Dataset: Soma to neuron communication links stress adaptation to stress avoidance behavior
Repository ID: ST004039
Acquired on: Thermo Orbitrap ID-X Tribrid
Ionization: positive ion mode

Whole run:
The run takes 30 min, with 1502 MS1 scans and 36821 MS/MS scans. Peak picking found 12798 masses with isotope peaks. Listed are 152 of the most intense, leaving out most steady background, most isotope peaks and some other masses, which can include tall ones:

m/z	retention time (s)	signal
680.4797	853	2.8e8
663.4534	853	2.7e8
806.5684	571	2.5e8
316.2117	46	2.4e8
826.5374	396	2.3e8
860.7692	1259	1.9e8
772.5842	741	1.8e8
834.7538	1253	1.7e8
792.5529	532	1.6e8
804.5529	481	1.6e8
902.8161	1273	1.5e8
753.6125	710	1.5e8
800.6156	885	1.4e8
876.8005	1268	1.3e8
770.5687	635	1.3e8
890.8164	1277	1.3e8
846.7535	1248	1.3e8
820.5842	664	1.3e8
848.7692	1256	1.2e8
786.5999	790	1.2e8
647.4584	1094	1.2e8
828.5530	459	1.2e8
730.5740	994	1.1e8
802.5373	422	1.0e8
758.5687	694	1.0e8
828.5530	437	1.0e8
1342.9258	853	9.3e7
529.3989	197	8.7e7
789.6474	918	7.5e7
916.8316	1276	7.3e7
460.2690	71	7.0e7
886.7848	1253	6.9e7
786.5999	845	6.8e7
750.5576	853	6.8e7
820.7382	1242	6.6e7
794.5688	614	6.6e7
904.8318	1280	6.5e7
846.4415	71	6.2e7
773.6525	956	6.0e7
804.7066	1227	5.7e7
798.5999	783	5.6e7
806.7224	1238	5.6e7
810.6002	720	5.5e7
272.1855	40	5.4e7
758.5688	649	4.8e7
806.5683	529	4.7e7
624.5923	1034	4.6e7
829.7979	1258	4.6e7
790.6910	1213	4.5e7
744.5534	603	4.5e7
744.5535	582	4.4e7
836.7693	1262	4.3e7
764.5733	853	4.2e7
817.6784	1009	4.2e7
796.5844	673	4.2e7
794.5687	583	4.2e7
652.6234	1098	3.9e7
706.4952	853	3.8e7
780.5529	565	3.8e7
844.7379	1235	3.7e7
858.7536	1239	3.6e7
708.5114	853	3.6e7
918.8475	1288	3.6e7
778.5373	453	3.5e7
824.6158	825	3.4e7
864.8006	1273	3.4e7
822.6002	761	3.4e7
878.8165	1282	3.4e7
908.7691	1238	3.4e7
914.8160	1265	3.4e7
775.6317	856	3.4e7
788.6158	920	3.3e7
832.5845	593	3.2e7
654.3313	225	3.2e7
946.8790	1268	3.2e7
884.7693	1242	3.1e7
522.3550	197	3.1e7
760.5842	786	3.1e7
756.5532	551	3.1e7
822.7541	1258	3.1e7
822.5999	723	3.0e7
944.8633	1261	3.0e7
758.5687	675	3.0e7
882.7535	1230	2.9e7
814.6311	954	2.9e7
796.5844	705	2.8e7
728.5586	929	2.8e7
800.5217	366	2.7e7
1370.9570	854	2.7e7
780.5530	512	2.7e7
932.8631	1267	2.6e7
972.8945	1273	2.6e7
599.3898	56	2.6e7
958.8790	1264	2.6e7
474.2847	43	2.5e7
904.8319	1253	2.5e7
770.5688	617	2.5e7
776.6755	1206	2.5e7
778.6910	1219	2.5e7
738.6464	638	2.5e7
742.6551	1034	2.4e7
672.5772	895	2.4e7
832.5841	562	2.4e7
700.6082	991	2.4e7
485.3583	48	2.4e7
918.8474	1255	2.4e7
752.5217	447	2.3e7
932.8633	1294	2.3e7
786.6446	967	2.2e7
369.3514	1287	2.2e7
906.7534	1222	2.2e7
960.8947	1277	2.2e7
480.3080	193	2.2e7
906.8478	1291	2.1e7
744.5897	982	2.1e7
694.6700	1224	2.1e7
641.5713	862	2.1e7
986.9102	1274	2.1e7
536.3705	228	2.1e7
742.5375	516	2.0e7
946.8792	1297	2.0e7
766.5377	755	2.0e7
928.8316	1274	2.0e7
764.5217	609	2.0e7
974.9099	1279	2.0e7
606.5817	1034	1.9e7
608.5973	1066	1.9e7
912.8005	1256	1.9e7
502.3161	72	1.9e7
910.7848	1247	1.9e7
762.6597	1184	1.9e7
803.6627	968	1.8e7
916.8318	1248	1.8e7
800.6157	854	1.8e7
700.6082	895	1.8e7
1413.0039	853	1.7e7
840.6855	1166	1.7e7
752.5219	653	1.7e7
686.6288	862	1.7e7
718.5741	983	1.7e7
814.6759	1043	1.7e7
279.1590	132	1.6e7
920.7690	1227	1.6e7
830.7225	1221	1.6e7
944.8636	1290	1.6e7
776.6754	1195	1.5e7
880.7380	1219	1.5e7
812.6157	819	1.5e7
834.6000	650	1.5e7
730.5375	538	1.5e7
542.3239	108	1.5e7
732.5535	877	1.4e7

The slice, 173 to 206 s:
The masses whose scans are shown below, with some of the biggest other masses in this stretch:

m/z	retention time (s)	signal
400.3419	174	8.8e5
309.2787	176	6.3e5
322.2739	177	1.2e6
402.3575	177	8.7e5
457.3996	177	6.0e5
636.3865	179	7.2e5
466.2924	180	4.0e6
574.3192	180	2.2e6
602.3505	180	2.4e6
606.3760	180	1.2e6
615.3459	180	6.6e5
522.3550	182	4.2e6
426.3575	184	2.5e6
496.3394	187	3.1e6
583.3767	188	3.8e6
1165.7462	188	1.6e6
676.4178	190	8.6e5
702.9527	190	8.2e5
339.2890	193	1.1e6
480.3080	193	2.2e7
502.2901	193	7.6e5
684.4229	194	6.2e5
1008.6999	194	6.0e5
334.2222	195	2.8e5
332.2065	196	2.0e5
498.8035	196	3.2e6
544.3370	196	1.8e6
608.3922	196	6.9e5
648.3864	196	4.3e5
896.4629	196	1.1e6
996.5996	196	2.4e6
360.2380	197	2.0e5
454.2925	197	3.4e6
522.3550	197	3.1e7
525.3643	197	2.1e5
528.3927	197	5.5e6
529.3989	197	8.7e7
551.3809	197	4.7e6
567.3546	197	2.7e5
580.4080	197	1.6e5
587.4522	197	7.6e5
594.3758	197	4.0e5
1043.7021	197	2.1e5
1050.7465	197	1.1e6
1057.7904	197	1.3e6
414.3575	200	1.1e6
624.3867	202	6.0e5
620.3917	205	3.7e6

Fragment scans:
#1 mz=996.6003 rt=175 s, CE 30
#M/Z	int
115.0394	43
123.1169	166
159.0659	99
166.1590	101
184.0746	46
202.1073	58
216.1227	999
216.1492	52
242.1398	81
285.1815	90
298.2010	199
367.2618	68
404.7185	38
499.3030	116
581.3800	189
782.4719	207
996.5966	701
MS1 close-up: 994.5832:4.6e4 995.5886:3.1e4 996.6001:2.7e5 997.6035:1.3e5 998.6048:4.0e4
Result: Low-mass fragments fit 166.1590 C11H20N+, 159.0659 C8H7N4+, 123.1169 C9H15+. No formula scored well. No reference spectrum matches.

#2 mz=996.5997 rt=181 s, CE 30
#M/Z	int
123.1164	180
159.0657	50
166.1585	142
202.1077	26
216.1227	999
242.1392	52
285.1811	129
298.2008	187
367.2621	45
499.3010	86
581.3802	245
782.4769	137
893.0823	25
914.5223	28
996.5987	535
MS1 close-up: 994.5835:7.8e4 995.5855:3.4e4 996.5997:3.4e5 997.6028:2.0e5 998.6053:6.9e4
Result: Low-mass fragments fit 166.1585 C11H20N+, 123.1164 C9H15+. No formula scored well. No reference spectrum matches.

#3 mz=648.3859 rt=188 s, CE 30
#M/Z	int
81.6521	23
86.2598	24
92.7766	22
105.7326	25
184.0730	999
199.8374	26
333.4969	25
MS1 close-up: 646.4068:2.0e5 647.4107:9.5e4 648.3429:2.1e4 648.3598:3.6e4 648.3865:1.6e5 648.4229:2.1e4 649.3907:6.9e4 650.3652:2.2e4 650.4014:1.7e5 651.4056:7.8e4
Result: Tentative composition C32H59NO10P+. Class: Glycerophospholipids. This scan alone may not settle the call.
Annotated peaks: 184.0730 C5H15NO4P+

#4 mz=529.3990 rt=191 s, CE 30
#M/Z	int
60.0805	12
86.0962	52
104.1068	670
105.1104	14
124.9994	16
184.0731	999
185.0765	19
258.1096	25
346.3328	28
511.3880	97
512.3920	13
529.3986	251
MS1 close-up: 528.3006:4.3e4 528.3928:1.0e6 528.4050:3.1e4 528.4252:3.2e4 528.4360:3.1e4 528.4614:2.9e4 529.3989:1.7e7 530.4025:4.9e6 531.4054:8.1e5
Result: Ranked ion formulas (unconfirmed): C32H53N2O4+, score 0.85. The first would be C32H52N2O4 as [M+H]+. If C32H53N2O4+: peaks explained: 511.3880 C32H51N2O3+, 104.1068 C5H14NO+, 86.0962 C5H12N+. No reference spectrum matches.

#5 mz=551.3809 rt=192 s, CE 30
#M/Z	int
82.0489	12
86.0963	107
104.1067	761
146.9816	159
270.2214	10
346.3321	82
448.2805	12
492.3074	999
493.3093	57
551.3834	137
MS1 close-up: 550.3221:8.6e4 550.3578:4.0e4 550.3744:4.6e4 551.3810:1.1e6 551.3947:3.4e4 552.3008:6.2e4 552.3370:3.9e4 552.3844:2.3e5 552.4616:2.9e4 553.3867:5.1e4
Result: Losses from the precursor: C3H9N to 492.3074. Low-mass fragments fit 104.1067 C5H14NO+, 86.0963 C5H12N+. No formula scored well. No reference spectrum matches.

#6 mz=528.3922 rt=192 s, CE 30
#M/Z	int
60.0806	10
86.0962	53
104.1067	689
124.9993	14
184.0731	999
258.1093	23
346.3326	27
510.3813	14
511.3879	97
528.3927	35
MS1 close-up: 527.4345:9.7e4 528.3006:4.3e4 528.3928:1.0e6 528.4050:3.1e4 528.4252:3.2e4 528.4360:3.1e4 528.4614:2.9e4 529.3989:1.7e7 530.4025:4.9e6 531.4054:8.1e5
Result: Low-mass fragments fit 104.1067 C5H14NO+, 86.0962 C5H12N+. No formula scored well. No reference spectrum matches.

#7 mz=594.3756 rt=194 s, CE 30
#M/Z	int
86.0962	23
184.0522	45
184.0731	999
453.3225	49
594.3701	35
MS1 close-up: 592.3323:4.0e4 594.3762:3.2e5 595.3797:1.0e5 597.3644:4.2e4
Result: Likely the lipid PC 21:1;O (C29H56NO9P, [M+H]+).
Annotated peaks: 184.0731 C5H15NO4P+ | 594.3701 C29H57NO9P+ (precursor)

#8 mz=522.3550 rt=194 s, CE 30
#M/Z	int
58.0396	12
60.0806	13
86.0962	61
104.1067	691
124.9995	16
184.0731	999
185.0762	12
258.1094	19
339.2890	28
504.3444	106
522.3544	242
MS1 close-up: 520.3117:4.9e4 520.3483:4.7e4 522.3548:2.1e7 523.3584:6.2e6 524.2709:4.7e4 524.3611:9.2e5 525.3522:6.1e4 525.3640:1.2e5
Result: lysophosphatidylcholine; LPC 18:1; C26H52NO7P; [M+H]+.
Annotated peaks: 86.0962 C5H12N+ | 104.1067 C5H14NO+ | 184.0731 C5H15NO4P+ | 504.3444 C26H51NO6P+ (H2O lost) | 522.3544 C26H53NO7P+ (precursor)

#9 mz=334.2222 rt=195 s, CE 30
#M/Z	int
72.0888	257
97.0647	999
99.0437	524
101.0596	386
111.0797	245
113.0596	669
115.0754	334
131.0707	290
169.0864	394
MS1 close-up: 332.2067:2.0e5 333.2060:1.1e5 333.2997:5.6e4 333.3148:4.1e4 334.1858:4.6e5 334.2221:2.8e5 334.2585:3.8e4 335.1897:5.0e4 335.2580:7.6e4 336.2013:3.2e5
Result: C16H32NO6+; most likely C16H28O6 as [M+NH4]+. No structure assigned. The spectrum may be mixed.
Annotated peaks: 97.0647 C6H9O+ | 99.0437 C5H7O2+ | 101.0596 C5H9O2+ | 111.0797 C7H11O+ | 113.0596 C6H9O2+ | 115.0754 C6H11O2+ | 131.0707 C6H11O3+ | 169.0864 C9H13O3+

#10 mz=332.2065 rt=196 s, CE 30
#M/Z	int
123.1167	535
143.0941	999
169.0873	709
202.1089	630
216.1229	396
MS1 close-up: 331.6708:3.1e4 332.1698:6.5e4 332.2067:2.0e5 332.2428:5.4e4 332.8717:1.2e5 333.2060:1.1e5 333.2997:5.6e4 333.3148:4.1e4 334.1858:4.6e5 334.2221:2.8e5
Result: Tentative composition C16H30NO6+. This scan alone may not settle the call. The spectrum may be mixed.
Annotated peaks: 123.1167 C9H15+ | 169.0873 C12H11N+• | 216.1229 C10H18NO4+ (C6H12O2 lost)

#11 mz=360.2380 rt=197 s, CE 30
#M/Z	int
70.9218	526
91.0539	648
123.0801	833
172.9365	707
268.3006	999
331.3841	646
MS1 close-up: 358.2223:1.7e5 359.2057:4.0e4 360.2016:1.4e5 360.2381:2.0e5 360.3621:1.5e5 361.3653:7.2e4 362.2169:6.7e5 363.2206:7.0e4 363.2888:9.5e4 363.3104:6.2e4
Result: Tentative composition C18H34NO6+. This scan alone may not settle the call. The spectrum may be mixed.

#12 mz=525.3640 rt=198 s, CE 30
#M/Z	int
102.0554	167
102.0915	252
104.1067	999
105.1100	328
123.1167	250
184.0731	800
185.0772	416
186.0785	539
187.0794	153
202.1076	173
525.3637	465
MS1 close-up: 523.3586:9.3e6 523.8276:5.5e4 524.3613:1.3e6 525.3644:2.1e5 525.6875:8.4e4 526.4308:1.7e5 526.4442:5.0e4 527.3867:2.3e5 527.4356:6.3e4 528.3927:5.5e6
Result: Low-mass fragments fit 123.1167 C9H15+, 104.1067 C5H14NO+, 102.0915 C5H12NO+. No formula scored well. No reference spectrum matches.

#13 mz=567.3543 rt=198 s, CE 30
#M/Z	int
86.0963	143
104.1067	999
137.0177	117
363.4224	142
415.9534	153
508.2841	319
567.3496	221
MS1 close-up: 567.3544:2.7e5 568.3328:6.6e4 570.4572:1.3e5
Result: Low-mass fragments fit 104.1067 C5H14NO+, 86.0963 C5H12N+. No formula scored well. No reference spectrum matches.

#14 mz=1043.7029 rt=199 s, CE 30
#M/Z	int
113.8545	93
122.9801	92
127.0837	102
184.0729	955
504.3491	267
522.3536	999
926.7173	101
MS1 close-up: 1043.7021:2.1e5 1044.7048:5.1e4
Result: Elutes with scan 8, and the two masses fit one molecule, C26H52NO7P, as [M+H]+ there and [2M+H]+ here. So this ion is probably C52H105N2O14P2+.
Annotated peaks: 184.0729 C5H15NO4P+

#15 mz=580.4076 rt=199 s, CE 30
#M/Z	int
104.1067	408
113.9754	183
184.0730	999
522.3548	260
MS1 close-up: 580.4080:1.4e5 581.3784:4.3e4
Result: Tentative composition C28H59N3O7P+. This scan alone may not settle the call.
Annotated peaks: 104.1067 C5H14NO+ | 184.0730 C5H15NO4P+ | 522.3548 C26H53NO7P+ (C2H6N2 lost)

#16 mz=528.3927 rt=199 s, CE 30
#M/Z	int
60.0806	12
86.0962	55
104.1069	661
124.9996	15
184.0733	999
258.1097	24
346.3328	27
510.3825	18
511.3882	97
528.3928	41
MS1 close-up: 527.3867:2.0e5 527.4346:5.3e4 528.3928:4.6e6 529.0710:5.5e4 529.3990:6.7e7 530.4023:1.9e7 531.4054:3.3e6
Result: Low-mass fragments fit 104.1069 C5H14NO+, 86.0962 C5H12N+. No formula scored well. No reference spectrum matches.

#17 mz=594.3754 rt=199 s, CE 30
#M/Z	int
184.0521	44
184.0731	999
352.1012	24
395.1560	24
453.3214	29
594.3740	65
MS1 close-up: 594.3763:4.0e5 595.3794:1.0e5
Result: A weak lead: PC 21:1;O, C29H56NO9P, [M+H]+.
Annotated peaks: 184.0731 C5H15NO4P+ | 594.3740 C29H57NO9P+ (precursor)

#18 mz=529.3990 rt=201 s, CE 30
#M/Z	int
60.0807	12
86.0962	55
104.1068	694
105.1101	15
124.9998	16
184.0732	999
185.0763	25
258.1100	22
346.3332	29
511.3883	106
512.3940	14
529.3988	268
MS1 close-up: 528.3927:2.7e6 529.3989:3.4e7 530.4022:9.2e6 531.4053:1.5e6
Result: Losses from the precursor: H2O to 511.3883. Ranked ion formulas (unconfirmed): C32H53N2O4+, score 0.82. The first would be C32H52N2O4 as [M+H]+. If C32H53N2O4+: peaks explained: 511.3883 C32H51N2O3+, 104.1068 C5H14NO+, 86.0962 C5H12N+. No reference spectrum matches.

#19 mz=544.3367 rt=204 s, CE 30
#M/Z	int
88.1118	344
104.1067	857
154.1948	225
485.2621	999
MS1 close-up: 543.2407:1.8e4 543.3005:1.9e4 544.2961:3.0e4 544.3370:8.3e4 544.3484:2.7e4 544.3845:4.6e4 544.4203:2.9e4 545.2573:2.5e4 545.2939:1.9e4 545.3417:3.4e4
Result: Appears at about the same time as scan 8, and the two masses fit one molecule, C26H52NO7P, as [M+H]+ there and [M+Na]+ here. The ion is then C26H52NNaO7P+.
Annotated peaks: 88.1118 C5H14N+ | 104.1067 C5H14NO+ | 485.2621 C23H43NaO7P+ (C3H9N lost)

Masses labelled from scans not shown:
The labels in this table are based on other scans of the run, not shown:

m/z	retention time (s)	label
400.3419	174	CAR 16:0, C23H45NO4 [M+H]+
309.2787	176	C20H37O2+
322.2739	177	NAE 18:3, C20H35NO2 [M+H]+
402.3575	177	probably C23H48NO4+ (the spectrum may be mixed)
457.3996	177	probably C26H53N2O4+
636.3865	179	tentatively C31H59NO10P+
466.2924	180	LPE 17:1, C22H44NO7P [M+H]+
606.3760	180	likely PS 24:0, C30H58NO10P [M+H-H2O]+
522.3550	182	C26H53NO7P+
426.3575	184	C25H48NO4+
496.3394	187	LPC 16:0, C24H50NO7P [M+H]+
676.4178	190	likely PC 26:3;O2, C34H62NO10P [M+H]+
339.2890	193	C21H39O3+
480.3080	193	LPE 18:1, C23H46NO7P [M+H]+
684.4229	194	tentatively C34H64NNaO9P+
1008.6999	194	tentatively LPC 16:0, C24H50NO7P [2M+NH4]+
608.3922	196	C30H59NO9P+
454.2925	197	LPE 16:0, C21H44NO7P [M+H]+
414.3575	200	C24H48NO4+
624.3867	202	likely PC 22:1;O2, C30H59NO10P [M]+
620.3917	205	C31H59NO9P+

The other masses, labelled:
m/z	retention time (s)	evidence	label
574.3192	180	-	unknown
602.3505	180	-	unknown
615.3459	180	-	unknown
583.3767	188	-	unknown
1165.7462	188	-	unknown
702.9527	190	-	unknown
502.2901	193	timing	probably [M+Na]+ of the molecule that gives 480.3080 (LPE 18:1)
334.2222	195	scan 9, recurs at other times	probably C16H28O6 [M+NH4]+ (the spectrum may be mixed) (perhaps background, or a peak's tail)
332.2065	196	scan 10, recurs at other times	tentatively C16H30NO6+ (the spectrum may be mixed) (perhaps background, or a peak's tail)
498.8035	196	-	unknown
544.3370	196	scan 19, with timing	probably [M+Na]+ of the molecule that gives 522.3550 (LPC 18:1)
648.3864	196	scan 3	tentatively C32H59NO10P+
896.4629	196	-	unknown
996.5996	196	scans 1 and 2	unknown
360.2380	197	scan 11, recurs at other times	tentatively C18H34NO6+ (the spectrum may be mixed) (perhaps background, or a peak's tail)
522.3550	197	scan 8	LPC 18:1, C26H52NO7P [M+H]+
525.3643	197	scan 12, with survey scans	probably an isotope peak of 522.3550
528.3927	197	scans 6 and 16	unknown
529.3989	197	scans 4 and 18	unknown
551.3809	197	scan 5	unknown
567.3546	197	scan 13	unknown
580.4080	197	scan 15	tentatively C28H59N3O7P+
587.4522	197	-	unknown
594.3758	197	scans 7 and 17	likely PC 21:1;O, C29H56NO9P [M+H]+
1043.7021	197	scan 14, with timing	probably [2M+H]+ of the molecule that gives 522.3550 (LPC 18:1)
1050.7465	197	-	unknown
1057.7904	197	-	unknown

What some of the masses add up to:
- At 193 s, 2 masses probably come from one molecule, LPE 18:1 (C23H46NO7P): 480.3080 [M+H]+ and 502.2901 [M+Na]+.
- At 197 s, 3 masses probably come from one molecule, LPC 18:1 (C26H52NO7P): 522.3550 [M+H]+, 544.3370 [M+Na]+ and 1043.7021 [2M+H]+.